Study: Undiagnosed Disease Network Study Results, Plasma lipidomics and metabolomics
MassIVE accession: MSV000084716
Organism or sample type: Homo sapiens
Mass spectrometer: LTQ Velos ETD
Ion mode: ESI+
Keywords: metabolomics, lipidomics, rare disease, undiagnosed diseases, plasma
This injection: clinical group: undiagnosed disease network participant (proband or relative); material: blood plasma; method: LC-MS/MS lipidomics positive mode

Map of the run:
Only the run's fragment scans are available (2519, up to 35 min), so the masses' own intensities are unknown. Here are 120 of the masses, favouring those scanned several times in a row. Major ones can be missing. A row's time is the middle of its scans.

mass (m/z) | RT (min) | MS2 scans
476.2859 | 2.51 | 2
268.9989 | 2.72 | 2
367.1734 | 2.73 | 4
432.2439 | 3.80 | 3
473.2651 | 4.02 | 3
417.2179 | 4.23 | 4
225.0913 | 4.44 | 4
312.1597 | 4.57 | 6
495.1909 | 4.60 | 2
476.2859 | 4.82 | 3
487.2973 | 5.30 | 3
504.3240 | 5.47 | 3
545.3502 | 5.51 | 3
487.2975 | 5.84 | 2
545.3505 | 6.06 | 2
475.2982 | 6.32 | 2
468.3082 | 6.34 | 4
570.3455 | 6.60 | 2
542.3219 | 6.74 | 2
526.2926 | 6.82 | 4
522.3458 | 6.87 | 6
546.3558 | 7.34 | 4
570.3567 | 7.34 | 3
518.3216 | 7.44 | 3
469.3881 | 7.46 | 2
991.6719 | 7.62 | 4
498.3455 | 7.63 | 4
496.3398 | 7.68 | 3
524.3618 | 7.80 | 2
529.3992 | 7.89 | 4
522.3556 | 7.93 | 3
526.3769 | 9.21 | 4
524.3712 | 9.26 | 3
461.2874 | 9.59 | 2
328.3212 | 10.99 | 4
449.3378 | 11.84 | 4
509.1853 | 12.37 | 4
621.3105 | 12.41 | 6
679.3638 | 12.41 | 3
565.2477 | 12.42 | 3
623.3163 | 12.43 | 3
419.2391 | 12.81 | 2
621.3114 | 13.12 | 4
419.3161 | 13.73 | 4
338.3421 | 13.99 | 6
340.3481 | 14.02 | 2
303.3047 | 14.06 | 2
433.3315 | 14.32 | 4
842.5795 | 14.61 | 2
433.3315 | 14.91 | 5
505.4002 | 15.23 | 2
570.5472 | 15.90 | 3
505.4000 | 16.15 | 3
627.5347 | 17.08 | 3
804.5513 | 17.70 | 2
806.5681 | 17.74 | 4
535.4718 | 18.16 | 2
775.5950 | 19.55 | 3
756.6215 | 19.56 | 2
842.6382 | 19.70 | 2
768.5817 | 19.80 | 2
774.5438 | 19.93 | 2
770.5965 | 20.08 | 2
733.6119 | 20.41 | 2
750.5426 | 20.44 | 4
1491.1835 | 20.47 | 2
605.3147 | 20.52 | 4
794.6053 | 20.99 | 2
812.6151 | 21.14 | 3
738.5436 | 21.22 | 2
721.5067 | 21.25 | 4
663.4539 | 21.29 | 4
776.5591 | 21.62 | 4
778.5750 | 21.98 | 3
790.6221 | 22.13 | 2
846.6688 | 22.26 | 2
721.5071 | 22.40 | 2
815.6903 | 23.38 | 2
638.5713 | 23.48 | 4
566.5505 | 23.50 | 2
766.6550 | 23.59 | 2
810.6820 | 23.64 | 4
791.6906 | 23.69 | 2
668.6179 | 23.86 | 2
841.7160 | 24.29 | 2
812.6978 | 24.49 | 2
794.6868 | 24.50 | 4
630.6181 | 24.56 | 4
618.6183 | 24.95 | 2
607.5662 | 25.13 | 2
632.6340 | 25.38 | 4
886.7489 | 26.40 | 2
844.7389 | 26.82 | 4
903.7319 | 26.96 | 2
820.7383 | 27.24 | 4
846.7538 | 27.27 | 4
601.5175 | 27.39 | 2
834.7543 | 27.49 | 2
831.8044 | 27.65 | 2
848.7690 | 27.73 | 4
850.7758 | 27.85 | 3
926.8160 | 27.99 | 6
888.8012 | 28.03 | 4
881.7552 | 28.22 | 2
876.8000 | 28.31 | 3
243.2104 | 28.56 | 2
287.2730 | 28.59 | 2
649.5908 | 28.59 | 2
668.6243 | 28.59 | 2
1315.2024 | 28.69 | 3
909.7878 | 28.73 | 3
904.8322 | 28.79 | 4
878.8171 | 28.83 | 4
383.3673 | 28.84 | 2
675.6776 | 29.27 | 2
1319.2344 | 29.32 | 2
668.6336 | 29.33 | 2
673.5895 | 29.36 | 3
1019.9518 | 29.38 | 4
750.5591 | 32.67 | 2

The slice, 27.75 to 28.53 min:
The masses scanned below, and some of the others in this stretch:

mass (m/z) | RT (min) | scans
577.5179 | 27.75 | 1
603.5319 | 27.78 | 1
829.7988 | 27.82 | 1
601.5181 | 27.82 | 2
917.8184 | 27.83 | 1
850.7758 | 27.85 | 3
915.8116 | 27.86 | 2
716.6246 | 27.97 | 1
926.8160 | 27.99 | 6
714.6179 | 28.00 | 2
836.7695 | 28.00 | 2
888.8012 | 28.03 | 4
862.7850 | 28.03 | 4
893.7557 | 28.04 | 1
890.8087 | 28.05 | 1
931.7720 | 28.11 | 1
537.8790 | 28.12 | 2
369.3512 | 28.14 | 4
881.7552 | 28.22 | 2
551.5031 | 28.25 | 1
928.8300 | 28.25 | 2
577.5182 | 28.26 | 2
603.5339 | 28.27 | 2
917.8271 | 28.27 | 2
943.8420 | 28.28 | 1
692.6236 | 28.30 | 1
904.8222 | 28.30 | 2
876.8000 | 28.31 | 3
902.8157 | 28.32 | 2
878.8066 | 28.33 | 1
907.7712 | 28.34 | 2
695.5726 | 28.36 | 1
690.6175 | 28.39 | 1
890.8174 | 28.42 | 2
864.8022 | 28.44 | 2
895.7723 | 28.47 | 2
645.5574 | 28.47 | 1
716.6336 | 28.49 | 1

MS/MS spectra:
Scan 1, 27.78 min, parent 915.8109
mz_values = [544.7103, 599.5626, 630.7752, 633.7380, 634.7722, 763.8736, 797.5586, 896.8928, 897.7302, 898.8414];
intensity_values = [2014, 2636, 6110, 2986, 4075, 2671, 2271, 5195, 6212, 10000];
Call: Best ion formula, uncertain: C57H107N2O6+. Another ion of the same compound would help confirm this.

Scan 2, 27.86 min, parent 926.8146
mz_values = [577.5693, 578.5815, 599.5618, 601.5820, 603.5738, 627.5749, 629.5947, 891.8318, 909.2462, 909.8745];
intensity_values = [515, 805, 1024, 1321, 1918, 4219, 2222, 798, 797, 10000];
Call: Ion formula C59H108NO6+; adduct and structure open. A better scan would help confirm this.

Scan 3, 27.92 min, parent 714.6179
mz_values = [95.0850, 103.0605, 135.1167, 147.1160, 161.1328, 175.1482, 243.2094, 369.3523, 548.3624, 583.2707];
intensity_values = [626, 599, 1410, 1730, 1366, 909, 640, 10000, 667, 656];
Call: CE 22:6, C49H76O2, [M+NH4]+; cholesteryl ester by its class-specific fragments. Double-bond position and branching are not determined.
Peak formulas, by exact mass:
369.3523 = C27H45+
175.1482 = C13H19+
161.1328 = C12H17+
147.1160 = C11H15+
135.1167 = C10H15+
95.0850 = C7H11+

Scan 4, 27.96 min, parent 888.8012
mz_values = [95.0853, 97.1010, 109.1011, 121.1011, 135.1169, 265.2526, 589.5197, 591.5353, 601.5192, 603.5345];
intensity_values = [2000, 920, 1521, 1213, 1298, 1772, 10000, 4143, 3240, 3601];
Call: triacylglycerol; TG 53:3; C56H102O6; [M+NH4]+. Sum composition; the individual chains are not resolved.
Peak formulas, by exact mass:
603.5345 = C39H71O4+
601.5192 = C39H69O4+
591.5353 = C38H71O4+
589.5197 = C38H69O4+
265.2526 = C18H33O+
135.1169 = C10H15+
121.1011 = C9H13+
109.1011 = C8H13+
97.1010 = C7H13+
95.0853 = C7H11+

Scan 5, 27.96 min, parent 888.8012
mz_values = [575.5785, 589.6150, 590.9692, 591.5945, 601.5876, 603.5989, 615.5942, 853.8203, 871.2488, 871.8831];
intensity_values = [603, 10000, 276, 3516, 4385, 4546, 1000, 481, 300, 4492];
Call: Best ion formula, uncertain: C56H106NO6+. A better scan would help confirm this.
Peak formulas, by exact mass:
615.5942 = C38H79O5+
575.5785 = C39H75O2+

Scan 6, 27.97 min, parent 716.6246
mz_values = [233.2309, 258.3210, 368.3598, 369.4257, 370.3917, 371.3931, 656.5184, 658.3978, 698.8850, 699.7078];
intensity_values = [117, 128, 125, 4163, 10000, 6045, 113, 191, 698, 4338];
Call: Best ion formula, uncertain: C49H80NO2+. The selected precursor is its M+2 isotope peak.

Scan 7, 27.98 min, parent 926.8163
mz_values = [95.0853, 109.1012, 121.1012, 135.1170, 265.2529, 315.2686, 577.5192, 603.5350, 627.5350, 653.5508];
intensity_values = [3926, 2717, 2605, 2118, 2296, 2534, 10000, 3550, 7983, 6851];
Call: [M+NH4]+ of TG 56:5, C59H104O6 (rule-based lipid annotation). Only the total of carbons and double bonds is known.
Peak formulas, by exact mass:
653.5508 = C43H73O4+
627.5350 = C41H71O4+
603.5350 = C39H71O4+
577.5192 = C37H69O4+
315.2686 = C22H35O+
265.2529 = C18H33O+
135.1170 = C10H15+
121.1012 = C9H13+
109.1012 = C8H13+
95.0853 = C7H11+

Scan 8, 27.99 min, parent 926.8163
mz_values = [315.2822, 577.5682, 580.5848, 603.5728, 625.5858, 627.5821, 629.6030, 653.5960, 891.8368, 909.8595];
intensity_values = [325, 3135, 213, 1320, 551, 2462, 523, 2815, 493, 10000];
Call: Best ion formula, uncertain: C59H108NO6+. Much of the strong signal is not assigned to this ion.

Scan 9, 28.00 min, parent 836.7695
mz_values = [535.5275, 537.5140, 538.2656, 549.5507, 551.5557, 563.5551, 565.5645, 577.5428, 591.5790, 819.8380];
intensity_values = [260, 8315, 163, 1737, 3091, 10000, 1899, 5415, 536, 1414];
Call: Ion formula C52H102NO6+; adduct and structure open. A better scan would help confirm this.

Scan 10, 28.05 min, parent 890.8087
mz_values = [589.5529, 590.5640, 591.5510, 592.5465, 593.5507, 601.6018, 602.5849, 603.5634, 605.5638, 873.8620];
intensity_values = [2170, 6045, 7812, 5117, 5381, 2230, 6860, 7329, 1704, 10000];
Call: Best ion formula, uncertain: C56H106NO6+. The selected precursor is its M+2 isotope peak.

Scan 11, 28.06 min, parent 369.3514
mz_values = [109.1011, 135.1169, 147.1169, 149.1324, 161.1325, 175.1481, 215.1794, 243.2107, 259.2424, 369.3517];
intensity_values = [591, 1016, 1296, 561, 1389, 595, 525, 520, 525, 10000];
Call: Ion formula C27H45+; adduct and structure open. Class: Steroids and steroid derivatives.
Peak formulas, by exact mass:
369.3517 = C27H45+ (precursor)
259.2424 = C19H31+
243.2107 = C18H27+
215.1794 = C16H23+
175.1481 = C13H19+
161.1325 = C12H17+
149.1324 = C11H17+
147.1169 = C11H15+
135.1169 = C10H15+
109.1011 = C8H13+

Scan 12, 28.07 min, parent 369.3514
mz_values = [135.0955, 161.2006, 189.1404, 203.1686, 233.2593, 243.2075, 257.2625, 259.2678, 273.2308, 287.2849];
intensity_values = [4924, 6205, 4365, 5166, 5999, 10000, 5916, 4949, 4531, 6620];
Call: Best ion formula, uncertain: C27H45+. A better scan would help confirm this. Much of the strong signal is not assigned to this ion.

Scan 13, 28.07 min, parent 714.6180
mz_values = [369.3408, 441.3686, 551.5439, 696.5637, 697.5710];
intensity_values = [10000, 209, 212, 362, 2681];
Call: Best ion formula, uncertain: C49H80NO2+.
Peak formulas, by exact mass:
369.3408 = C26H43N+•

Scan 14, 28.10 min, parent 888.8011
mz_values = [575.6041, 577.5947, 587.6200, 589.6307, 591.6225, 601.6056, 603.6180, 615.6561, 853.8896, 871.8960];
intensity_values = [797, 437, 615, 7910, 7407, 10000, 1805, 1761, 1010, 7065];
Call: Best ion formula, uncertain: C56H106NO6+.

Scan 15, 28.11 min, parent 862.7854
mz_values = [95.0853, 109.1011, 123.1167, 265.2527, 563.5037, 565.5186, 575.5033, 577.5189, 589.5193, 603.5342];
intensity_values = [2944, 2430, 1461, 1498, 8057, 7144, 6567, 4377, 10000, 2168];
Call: Level 3: TG 51:2 | C54H100O6 | [M+NH4]+.
Peak formulas, by exact mass:
603.5342 = C39H71O4+
589.5193 = C38H69O4+
577.5189 = C37H69O4+
575.5033 = C37H67O4+
565.5186 = C36H69O4+
563.5037 = C36H67O4+
265.2527 = C18H33O+
123.1167 = C9H15+
109.1011 = C8H13+
95.0853 = C7H11+

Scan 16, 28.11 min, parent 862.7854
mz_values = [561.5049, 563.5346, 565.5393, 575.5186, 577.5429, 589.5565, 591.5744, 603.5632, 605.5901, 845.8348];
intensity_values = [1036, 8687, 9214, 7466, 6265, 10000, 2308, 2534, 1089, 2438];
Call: Best ion formula, uncertain: C54H104NO6+.

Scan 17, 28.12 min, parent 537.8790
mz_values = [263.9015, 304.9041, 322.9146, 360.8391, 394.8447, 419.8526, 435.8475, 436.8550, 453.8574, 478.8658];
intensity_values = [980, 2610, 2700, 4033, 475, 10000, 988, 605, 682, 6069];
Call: Reads as inorganic or metal-containing ion.

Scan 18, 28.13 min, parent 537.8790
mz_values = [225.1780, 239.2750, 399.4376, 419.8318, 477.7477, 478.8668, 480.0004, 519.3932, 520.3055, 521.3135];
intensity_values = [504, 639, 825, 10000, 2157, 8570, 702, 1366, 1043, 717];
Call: Reads as inorganic or metal-containing ion.

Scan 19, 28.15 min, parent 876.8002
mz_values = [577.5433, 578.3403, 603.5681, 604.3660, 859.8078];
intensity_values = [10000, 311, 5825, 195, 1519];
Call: Ion formula C55H106NO6+; adduct and structure open. Class: Glycerolipids. A better scan would help confirm this.

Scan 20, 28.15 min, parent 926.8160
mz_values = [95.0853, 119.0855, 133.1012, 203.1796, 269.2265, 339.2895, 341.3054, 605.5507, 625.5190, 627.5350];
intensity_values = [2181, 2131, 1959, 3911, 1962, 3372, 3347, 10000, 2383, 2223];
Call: Level 3: TG 56:5 | C59H104O6 | [M+NH4]+.
Peak formulas, by exact mass:
627.5350 = C41H71O4+
625.5190 = C41H69O4+
605.5507 = C39H73O4+
341.3054 = C21H41O3+
339.2895 = C21H39O3+
269.2265 = C20H29+
203.1796 = C15H23+
133.1012 = C10H13+
119.0855 = C9H11+
95.0853 = C7H11+

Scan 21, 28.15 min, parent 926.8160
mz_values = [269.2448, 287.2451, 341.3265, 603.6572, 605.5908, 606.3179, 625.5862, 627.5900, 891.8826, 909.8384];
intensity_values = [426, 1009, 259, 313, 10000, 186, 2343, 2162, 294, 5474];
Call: Best ion formula, uncertain: C59H108NO6+.
Peak formulas, by exact mass:
627.5900 = C39H79O5+
605.5908 = C43H75N+•

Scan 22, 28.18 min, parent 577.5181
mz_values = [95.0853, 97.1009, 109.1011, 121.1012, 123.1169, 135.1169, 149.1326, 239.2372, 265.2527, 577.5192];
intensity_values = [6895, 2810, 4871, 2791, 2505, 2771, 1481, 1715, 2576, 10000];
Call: Ion formula C37H69O4+; adduct and structure open. Class: Glycerolipids.
Peak formulas, by exact mass:
577.5192 = C37H69O4+ (precursor)
265.2527 = C18H33O+
239.2372 = C16H31O+
149.1326 = C11H17+
135.1169 = C10H15+
123.1169 = C9H15+
121.1012 = C9H13+
109.1011 = C8H13+
97.1009 = C7H13+
95.0853 = C7H11+

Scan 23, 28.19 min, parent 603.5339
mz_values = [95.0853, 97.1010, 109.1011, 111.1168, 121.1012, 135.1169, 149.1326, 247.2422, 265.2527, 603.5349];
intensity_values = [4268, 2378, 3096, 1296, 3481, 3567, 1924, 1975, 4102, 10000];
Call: Ion formula C39H71O4+; adduct and structure open. Class: Glycerolipids.
Peak formulas, by exact mass:
603.5349 = C39H71O4+ (precursor)
265.2527 = C18H33O+
247.2422 = C18H31+
149.1326 = C11H17+
135.1169 = C10H15+
121.1012 = C9H13+
111.1168 = C8H15+
109.1011 = C8H13+
97.1010 = C7H13+
95.0853 = C7H11+

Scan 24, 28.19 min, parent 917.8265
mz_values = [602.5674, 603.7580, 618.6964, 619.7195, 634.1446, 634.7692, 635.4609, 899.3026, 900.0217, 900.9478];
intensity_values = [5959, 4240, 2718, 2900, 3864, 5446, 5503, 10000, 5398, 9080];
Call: Best ion formula, uncertain: C57H109N2O6+. Another ion of the same compound would help confirm this.

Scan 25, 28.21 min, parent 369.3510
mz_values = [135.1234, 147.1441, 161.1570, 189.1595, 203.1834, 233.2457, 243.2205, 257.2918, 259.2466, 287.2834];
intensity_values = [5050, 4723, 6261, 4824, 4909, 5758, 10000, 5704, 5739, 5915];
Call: Ion formula C27H45+; adduct and structure open. A better scan would help confirm this. Much of the strong signal is not assigned to this ion.

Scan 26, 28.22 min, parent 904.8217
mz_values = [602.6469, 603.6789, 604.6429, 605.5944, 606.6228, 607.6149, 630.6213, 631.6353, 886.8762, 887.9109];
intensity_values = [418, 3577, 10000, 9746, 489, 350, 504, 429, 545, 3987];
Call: Best ion formula, uncertain: C57H108NO6+. The selected precursor is its M+2 isotope peak.

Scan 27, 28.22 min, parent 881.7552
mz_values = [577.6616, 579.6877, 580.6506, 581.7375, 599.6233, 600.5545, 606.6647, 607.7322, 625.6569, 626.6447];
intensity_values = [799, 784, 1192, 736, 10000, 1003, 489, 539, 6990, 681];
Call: Ion formula C55H102NaO6+; adduct and structure open. A better scan would help confirm this.

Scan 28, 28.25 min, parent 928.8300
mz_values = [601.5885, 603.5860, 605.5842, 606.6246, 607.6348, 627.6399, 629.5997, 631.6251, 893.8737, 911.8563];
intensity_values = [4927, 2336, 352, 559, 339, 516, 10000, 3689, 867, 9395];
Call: Ion formula C59H110NO6+; adduct and structure open. A better scan would help confirm this.

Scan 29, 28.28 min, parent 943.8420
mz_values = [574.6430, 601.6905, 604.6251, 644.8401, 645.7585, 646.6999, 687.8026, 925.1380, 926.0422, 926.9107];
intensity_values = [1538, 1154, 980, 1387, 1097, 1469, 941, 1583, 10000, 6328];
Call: Best ion formula, uncertain: C59H111N2O6+. Another ion of the same compound would help confirm this.

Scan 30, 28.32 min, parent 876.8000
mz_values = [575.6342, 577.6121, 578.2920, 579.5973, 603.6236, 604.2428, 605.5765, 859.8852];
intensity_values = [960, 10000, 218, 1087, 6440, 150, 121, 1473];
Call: Ion formula C55H106NO6+; adduct and structure open. A better scan would help confirm this.

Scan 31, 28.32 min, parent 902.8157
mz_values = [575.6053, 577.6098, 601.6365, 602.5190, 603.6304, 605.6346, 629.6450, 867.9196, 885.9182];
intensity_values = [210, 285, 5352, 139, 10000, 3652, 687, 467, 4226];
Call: Ion formula C57H108NO6+; adduct and structure open.

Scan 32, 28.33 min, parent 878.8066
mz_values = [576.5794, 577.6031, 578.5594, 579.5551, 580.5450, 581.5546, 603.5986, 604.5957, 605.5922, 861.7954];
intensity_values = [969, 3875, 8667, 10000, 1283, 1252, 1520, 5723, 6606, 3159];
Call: Best ion formula, uncertain: C55H106NO6+. The selected precursor is its M+2 isotope peak.

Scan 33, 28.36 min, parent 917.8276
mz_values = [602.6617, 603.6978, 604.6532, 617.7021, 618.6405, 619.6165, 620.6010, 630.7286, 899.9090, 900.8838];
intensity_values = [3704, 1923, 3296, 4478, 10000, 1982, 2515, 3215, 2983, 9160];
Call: Best ion formula, uncertain: C57H109N2O6+. Another ion of the same compound would help confirm this.

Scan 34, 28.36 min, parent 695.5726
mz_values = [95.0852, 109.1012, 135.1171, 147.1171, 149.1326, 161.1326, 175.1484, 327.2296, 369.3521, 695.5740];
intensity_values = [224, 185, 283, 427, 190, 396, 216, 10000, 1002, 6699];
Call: Probably CE 20:4, C47H76O2, as [M+Na]+.
Peak formulas, by exact mass:
695.5740 = C47H76NaO2+ (precursor)
369.3521 = C27H45+
327.2296 = C20H32NaO2+
147.1171 = C11H15+

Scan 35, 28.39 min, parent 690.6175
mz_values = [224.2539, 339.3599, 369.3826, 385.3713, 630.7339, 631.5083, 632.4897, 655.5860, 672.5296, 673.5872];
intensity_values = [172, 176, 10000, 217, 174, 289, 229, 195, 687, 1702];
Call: Comes out with scan 34, and together they fit one molecule, C47H76O2, as [M+Na]+ there and [M+NH4]+ here. That would make the ion C47H80NO2+.

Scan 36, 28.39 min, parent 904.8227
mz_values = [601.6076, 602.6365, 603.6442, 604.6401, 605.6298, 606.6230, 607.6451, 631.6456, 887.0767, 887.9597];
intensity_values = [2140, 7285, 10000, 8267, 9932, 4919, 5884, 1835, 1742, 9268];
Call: Ion formula C57H108NO6+; adduct and structure open. The selected precursor is its M+2 isotope peak.

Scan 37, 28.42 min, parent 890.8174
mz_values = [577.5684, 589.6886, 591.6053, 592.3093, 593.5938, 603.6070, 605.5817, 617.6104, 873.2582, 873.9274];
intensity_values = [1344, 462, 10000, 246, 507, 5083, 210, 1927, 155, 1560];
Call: Best ion formula, uncertain: C56H108NO6+.
Peak formulas, by exact mass:
603.6070 = C41H79O2+
591.6053 = C40H79O2+

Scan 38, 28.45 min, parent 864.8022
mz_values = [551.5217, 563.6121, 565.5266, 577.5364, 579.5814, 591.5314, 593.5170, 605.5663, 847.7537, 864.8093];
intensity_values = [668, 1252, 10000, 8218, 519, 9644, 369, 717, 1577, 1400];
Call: Ion formula C54H106NO6+; adduct and structure open. A better scan would help confirm this.

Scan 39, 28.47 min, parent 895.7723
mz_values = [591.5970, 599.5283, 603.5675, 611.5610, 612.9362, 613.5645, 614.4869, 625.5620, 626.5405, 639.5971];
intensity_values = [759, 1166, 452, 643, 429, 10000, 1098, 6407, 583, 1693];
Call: Ion formula C56H104NaO6+; adduct and structure open. A better scan would help confirm this.

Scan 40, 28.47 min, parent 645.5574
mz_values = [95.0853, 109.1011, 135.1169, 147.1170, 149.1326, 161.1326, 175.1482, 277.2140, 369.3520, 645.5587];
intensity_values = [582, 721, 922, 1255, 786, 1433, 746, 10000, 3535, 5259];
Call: A weak lead: CE 16:1, C43H74O2, [M+Na]+.
Peak formulas, by exact mass:
645.5587 = C43H74NaO2+ (precursor)
369.3520 = C27H45+
277.2140 = C16H30NaO2+
175.1482 = C13H19+
161.1326 = C12H17+
149.1326 = C11H17+
147.1170 = C11H15+
135.1169 = C10H15+
109.1011 = C8H13+
95.0853 = C7H11+

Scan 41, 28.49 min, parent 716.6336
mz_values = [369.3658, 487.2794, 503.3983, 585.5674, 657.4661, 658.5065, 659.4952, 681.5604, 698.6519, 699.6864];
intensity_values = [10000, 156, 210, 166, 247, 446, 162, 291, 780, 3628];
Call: Best ion formula, uncertain: C49H82NO2+. Much of the strong signal is not assigned to this ion.

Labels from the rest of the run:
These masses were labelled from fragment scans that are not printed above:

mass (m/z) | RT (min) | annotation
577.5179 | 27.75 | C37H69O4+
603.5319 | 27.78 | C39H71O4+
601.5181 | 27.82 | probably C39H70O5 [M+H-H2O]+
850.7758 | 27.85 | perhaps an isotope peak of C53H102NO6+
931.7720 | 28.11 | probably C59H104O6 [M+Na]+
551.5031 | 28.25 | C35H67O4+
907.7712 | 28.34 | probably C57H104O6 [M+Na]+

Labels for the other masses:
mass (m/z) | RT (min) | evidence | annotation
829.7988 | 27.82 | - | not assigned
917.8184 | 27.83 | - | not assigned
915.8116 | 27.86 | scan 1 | tentatively C57H107N2O6+
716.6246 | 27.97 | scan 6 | perhaps an isotope peak of C49H80NO2+
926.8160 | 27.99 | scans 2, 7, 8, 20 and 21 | TG 56:5, C59H104O6 [M+NH4]+
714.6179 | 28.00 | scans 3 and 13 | CE 22:6, C49H76O2 [M+NH4]+
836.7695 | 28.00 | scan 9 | probably C52H102NO6+
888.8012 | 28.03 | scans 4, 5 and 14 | TG 53:3, C56H102O6 [M+NH4]+
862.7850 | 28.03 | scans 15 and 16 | TG 51:2, C54H100O6 [M+NH4]+
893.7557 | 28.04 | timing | probably [M+Na]+ of the molecule that gives 888.8012 (TG 53:3)
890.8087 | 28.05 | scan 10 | perhaps an isotope peak of C56H106NO6+
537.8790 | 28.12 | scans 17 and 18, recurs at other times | probably an inorganic or metal-containing ion (perhaps background, or a peak's tail)
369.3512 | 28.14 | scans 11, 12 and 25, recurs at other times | C27H45+ (perhaps background, or a peak's tail)
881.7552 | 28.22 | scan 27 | probably C55H102NaO6+
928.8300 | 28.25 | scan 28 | probably C59H110NO6+
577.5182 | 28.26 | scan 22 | C37H69O4+
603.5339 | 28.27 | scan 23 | C39H71O4+
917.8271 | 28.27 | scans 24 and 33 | tentatively C57H109N2O6+
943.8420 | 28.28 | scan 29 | tentatively C59H111N2O6+
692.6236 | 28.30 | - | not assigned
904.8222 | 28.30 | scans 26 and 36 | perhaps an isotope peak of C57H108NO6+
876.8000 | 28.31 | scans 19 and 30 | probably C55H106NO6+
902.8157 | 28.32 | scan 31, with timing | probably [M+NH4]+ of the molecule that gives 907.7712 (C57H104O6)
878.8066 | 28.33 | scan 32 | perhaps an isotope peak of C55H106NO6+
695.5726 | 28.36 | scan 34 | likely CE 20:4, C47H76O2 [M+Na]+
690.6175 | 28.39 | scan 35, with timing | probably [M+NH4]+ of the molecule that gives 695.5726 (likely CE 20:4)
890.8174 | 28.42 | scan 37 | tentatively C56H108NO6+
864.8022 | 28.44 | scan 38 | probably C54H106NO6+
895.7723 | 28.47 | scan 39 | probably C56H104NaO6+
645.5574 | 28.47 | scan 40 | tentatively CE 16:1, C43H74O2 [M+Na]+
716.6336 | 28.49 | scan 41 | tentatively C49H82NO2+ (the spectrum may be mixed)

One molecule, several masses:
- At 28.03 min, 2 masses probably come from one molecule, TG 53:3 (C56H102O6): 888.8012 [M+NH4]+ and 893.7557 [M+Na]+.
- At 28.34 min, 2 masses probably come from one molecule, C57H104O6: 907.7712 [M+Na]+ and 902.8157 [M+NH4]+.
- At 28.36 min, 2 masses probably come from one molecule, likely CE 20:4 (C47H76O2): 695.5726 [M+Na]+ and 690.6175 [M+NH4]+.